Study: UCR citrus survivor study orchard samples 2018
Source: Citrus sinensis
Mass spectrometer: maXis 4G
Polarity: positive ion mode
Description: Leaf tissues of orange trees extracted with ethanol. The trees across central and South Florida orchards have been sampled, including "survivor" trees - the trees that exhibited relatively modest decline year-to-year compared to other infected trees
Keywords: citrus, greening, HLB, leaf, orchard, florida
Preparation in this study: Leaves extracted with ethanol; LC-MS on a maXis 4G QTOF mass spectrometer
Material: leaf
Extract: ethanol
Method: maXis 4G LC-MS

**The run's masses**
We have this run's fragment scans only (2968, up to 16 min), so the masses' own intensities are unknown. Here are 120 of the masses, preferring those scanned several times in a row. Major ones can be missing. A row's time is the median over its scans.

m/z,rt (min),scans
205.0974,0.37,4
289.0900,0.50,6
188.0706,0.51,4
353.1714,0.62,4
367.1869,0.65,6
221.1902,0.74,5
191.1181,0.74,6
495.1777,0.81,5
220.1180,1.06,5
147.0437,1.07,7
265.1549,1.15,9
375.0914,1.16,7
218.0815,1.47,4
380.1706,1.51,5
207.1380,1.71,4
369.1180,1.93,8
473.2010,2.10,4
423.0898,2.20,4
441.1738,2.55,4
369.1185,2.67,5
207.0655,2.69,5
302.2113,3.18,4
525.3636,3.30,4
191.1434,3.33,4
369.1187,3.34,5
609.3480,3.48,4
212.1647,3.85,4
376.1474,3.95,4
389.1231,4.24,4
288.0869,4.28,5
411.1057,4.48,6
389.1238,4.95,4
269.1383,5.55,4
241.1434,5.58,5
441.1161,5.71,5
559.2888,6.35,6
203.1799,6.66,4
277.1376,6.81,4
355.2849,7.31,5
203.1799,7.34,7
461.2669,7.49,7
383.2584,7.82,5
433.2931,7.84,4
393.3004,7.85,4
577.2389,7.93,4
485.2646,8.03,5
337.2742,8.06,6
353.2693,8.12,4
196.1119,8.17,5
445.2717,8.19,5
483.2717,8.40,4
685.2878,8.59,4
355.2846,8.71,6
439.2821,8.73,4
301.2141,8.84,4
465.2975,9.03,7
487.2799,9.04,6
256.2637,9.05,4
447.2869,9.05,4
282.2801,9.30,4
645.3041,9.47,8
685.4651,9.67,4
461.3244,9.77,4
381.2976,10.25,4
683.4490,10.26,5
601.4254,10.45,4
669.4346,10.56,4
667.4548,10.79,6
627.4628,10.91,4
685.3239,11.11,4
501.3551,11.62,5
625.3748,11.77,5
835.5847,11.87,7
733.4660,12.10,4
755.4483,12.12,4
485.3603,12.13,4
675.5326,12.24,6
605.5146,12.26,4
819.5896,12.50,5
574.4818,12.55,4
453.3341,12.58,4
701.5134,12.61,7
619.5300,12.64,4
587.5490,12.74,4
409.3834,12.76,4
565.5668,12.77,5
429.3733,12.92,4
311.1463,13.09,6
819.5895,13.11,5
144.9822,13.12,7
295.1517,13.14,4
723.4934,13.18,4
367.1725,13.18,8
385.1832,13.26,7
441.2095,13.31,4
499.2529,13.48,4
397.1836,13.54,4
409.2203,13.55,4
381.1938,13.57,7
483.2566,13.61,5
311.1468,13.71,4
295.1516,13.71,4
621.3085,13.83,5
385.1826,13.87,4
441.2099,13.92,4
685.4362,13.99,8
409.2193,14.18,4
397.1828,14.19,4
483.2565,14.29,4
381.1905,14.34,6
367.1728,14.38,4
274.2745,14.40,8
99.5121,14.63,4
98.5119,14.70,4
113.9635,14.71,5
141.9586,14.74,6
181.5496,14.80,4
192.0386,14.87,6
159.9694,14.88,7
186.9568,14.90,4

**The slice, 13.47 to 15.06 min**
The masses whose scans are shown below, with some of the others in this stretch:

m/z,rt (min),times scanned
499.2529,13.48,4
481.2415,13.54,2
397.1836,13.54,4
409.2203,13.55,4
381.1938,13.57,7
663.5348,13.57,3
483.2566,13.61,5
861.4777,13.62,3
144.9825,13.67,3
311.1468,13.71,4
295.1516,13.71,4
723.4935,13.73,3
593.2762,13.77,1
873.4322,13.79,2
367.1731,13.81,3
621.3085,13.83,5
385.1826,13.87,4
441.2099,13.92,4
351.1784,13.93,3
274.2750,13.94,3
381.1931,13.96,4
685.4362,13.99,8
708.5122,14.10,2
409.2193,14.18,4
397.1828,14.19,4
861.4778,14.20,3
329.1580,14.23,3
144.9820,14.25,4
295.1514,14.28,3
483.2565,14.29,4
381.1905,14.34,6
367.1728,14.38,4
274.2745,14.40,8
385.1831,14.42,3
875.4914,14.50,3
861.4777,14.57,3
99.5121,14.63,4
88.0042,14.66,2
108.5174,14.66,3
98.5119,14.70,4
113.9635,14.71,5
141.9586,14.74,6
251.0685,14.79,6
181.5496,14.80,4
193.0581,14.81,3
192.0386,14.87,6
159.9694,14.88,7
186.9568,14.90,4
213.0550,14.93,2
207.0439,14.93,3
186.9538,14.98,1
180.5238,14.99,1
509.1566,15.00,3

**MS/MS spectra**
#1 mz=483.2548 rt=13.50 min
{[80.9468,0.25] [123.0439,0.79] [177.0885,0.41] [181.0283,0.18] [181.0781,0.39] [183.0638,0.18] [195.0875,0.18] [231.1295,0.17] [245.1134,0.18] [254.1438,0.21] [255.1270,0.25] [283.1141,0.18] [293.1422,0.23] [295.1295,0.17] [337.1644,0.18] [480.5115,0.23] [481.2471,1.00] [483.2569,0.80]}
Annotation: Unassigned.

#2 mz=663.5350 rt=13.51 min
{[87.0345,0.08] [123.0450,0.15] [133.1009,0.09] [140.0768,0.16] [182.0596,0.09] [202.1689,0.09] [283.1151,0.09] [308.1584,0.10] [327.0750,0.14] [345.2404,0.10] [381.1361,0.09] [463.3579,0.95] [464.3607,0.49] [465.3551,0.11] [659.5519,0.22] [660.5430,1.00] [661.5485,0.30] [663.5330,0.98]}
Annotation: Best ion formula, uncertain: C42H72NaO4+. This scan alone may not settle the call.

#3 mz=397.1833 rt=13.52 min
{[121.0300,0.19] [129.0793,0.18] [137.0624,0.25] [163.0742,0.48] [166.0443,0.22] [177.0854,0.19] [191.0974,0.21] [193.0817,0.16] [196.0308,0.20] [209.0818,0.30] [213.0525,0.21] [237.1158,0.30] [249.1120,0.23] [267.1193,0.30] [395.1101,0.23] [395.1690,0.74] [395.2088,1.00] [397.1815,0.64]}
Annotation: Best ion formula, uncertain: C18H30NaO8+. This scan alone may not settle the call.

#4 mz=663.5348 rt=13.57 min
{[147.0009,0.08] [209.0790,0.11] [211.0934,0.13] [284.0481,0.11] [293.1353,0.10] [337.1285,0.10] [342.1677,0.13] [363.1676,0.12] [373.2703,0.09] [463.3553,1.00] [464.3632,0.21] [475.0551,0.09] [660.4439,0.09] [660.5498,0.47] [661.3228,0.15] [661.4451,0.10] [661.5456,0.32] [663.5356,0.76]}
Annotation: Best ion formula, uncertain: C42H72NaO4+. This scan alone may not settle the call.
Peaks: 663.5356 C42H72NaO4+ (precursor); 464.3632 C30H49NaO2+•; 463.3553 C30H48NaO2+; 373.2703 C22H38NaO3+; 211.0934 C9H16NaO4+; 209.0790 C9H14NaO4+
Chance of each structure for C42H72O4 [M+Na]+: C=C(C)C1CCC2(CO)C(O)CC3(C)C(CCC4C5(C)CCC(OC(=O)CCCCCCCCCCC)C(C)(C)C5CCC43C)C12: 9%; C=C1C(O)CC2(C)C(O)CC3(C)C(CCC4C5(C)CCC(OC(=O)CCCCCCCCCCC)C(C)(C)C5CCC43C)C2C1C: 5%; CCCCCCCCCCCC(=O)OC1CCC2(C)C(CCC3(C)C2CC=C2C4CC(C)(C)CCC4(CO)C(O)CC23C)C1(C)C: 3%; CCCCCCCCCCCC(=O)OC1CCC2(C)C(CCC3(C)C2CCC2=C4CC(C)(C)CCC4(CO)C(O)CC23C)C1(C)C: 3%; other: 80%

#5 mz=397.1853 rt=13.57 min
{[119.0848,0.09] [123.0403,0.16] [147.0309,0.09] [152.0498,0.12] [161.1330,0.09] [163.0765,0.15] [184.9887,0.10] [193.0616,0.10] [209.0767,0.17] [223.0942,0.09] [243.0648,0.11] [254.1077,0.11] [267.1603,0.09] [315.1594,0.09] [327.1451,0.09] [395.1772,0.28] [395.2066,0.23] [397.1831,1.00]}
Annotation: By mass alone: 161.1330 C12H17+, 119.0848 C9H11+.

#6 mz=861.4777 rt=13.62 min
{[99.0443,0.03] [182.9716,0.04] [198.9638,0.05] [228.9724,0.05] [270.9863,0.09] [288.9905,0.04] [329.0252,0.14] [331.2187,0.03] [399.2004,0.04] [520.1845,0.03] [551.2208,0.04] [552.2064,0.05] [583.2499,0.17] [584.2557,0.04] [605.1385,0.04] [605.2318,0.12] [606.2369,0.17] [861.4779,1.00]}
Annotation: By mass alone: 99.0443 C5H7O2+.

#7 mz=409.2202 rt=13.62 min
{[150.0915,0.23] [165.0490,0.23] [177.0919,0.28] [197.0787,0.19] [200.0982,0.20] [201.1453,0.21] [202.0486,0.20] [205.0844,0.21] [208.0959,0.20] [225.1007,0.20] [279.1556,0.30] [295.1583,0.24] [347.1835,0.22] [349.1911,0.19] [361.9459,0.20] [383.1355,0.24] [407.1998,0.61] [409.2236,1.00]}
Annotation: By mass alone: 150.0915 C9H12NO+.

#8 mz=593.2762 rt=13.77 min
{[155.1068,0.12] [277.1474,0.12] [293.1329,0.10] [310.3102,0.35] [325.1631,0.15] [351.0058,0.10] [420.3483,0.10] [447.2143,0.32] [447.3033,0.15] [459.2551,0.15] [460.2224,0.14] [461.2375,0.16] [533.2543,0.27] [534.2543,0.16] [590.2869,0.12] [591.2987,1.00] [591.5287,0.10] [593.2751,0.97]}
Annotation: Precursor loses C2H4O2 to 533.2543. By mass alone: 155.1068 C9H15O2+.

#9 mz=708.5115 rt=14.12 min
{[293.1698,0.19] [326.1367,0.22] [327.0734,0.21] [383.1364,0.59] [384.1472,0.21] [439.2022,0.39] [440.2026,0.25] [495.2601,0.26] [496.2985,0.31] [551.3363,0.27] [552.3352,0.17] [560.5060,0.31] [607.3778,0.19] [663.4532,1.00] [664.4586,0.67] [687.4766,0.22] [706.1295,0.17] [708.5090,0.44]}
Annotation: Precursor loses C2H7N to 663.4532.

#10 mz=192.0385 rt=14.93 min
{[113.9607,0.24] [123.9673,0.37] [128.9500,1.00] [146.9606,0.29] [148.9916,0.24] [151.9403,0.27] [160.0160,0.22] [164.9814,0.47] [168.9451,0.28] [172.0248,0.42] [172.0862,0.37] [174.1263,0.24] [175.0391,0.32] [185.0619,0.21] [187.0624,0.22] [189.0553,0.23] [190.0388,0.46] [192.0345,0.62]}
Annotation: Not annotated.

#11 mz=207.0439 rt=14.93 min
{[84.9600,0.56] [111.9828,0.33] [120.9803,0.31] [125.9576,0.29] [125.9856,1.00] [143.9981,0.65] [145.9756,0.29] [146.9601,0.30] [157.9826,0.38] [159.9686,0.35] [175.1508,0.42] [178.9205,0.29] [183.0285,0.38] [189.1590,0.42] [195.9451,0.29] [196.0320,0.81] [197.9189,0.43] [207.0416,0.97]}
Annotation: Reads as inorganic or metal-containing ion.

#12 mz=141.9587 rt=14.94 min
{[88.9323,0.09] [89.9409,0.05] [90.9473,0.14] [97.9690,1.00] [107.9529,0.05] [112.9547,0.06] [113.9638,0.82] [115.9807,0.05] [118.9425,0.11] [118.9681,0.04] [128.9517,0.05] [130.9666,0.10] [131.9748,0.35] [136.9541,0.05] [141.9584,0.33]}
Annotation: Reads as inorganic or metal-containing ion.

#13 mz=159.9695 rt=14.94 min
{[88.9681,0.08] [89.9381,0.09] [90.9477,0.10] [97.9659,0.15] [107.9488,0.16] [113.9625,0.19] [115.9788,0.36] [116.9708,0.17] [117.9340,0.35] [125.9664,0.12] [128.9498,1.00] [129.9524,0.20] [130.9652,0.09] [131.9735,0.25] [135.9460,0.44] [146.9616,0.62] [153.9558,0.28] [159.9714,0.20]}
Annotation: Reads as inorganic or metal-containing ion.

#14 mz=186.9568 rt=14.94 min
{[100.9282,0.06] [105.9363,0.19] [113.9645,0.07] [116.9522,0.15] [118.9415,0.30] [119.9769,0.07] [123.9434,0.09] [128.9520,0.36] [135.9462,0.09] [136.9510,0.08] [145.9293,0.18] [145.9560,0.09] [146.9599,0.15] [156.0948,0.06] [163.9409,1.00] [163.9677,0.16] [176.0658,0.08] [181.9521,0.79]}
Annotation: Reads as inorganic or metal-containing ion.

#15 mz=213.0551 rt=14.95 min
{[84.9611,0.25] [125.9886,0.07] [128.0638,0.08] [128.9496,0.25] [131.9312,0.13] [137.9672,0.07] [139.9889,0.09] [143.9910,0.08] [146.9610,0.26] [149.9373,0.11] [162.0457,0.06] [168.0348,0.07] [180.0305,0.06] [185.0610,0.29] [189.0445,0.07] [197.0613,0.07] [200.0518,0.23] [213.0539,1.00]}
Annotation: Ion formula C13H9O3+; adduct and structure open. This scan alone may not settle the call.

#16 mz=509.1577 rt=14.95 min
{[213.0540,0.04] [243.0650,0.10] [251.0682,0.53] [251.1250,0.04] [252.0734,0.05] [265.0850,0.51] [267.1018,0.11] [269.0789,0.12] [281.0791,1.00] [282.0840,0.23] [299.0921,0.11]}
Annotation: C29H26NaO7+; most likely C29H26O7 as [M+Na]+. No structure assigned. This scan alone may not settle the call.
Peaks: 299.0921 C17H15O5+; 281.0791 C15H14NaO4+; 269.0789 C14H14NaO4+; 267.1018 C17H15O3+; 251.0682 C14H12NaO3+; 243.0650 C14H11O4+; 213.0540 C13H9O3+

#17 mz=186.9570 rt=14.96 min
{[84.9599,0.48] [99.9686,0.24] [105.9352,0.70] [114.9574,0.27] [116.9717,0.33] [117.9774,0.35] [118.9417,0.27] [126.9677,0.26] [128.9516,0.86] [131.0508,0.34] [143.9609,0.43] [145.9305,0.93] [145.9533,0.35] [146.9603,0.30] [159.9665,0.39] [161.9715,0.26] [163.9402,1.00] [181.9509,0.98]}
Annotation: Reads as inorganic or metal-containing ion.

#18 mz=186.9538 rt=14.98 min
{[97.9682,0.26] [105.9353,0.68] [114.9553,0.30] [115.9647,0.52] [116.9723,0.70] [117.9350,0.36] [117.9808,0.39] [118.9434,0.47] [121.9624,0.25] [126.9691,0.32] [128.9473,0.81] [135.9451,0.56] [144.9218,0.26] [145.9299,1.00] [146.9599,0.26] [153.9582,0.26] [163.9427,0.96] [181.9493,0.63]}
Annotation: Reads as inorganic or metal-containing ion.

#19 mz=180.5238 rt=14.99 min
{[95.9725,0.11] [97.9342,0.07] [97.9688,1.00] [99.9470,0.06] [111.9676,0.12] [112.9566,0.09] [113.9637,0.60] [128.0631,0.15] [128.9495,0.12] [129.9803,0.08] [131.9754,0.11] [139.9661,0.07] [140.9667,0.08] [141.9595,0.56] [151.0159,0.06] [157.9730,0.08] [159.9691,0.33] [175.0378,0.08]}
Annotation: Reads as inorganic or metal-containing ion.

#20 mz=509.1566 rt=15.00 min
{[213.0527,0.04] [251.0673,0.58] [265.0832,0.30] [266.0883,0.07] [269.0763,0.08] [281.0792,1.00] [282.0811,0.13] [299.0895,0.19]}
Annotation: C29H26NaO7+; most likely C29H26O7 as [M+Na]+. No structure assigned. This scan alone may not settle the call.
Peaks: 299.0895 C15H16NaO5+; 281.0792 C15H14NaO4+; 265.0832 C15H14NaO3+; 251.0673 C14H12NaO3+; 213.0527 C11H10NaO3+

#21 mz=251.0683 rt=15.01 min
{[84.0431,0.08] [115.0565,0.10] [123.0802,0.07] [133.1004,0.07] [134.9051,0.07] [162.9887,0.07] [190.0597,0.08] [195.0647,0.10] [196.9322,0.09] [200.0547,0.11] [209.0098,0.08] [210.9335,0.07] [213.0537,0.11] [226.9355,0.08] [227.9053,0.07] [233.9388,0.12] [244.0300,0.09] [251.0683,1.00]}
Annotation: Best ion formula, uncertain: C14H12NaO3+. Another ion of the same compound would help confirm this.

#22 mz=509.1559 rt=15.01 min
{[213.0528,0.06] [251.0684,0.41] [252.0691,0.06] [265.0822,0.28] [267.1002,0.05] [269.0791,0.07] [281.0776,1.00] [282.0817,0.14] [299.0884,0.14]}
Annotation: C29H26NaO7+; most likely C29H26O7 as [M+Na]+. No structure assigned. This scan alone may not settle the call.
Peaks: 299.0884 C15H16NaO5+; 281.0776 C15H14NaO4+; 269.0791 C14H14NaO4+; 265.0822 C15H14NaO3+; 251.0684 C14H12NaO3+; 213.0528 C11H10NaO3+

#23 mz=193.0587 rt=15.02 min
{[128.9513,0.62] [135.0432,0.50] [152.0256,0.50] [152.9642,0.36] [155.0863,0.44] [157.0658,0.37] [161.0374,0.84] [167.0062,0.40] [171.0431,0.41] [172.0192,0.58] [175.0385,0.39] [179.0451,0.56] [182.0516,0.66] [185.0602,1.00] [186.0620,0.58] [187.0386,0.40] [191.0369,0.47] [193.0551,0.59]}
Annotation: Unassigned.

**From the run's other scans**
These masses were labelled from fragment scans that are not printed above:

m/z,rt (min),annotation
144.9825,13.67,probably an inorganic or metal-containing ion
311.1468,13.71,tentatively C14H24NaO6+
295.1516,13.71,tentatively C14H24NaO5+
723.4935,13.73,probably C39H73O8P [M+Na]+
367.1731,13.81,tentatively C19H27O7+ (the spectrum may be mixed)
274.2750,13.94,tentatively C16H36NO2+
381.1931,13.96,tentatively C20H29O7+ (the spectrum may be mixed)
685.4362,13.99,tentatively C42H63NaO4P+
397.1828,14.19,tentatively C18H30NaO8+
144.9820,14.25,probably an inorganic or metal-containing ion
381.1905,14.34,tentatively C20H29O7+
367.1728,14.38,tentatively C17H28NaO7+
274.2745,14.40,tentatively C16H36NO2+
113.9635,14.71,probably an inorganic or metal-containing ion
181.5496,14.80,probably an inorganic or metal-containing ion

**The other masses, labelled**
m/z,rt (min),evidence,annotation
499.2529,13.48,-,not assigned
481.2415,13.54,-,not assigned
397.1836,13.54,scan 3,tentatively C18H30NaO8+
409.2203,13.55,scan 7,not assigned
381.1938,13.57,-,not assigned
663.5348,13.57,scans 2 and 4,tentatively C42H72NaO4+
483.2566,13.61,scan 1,not assigned
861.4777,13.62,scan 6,not assigned
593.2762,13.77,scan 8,not assigned
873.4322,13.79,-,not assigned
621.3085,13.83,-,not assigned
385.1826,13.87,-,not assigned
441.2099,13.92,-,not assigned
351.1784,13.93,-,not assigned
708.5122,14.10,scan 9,not assigned
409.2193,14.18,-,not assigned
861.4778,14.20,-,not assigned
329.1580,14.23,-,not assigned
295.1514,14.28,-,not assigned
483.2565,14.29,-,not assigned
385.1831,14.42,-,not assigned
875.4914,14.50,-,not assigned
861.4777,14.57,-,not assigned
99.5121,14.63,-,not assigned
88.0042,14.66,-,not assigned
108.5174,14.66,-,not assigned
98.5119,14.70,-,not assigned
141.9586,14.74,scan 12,probably an inorganic or metal-containing ion
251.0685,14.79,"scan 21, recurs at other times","tentatively C14H12NaO3+ (perhaps background, or a peak's tail)"
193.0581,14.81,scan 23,not assigned
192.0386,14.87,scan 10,not assigned
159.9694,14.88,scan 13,probably an inorganic or metal-containing ion
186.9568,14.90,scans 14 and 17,probably an inorganic or metal-containing ion
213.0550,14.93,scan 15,probably C13H9O3+
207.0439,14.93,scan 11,probably an inorganic or metal-containing ion
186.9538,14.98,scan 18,probably an inorganic or metal-containing ion
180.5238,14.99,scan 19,probably an inorganic or metal-containing ion
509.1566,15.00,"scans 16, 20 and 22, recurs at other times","probably C29H26O7 [M+Na]+ (perhaps background, or a peak's tail)"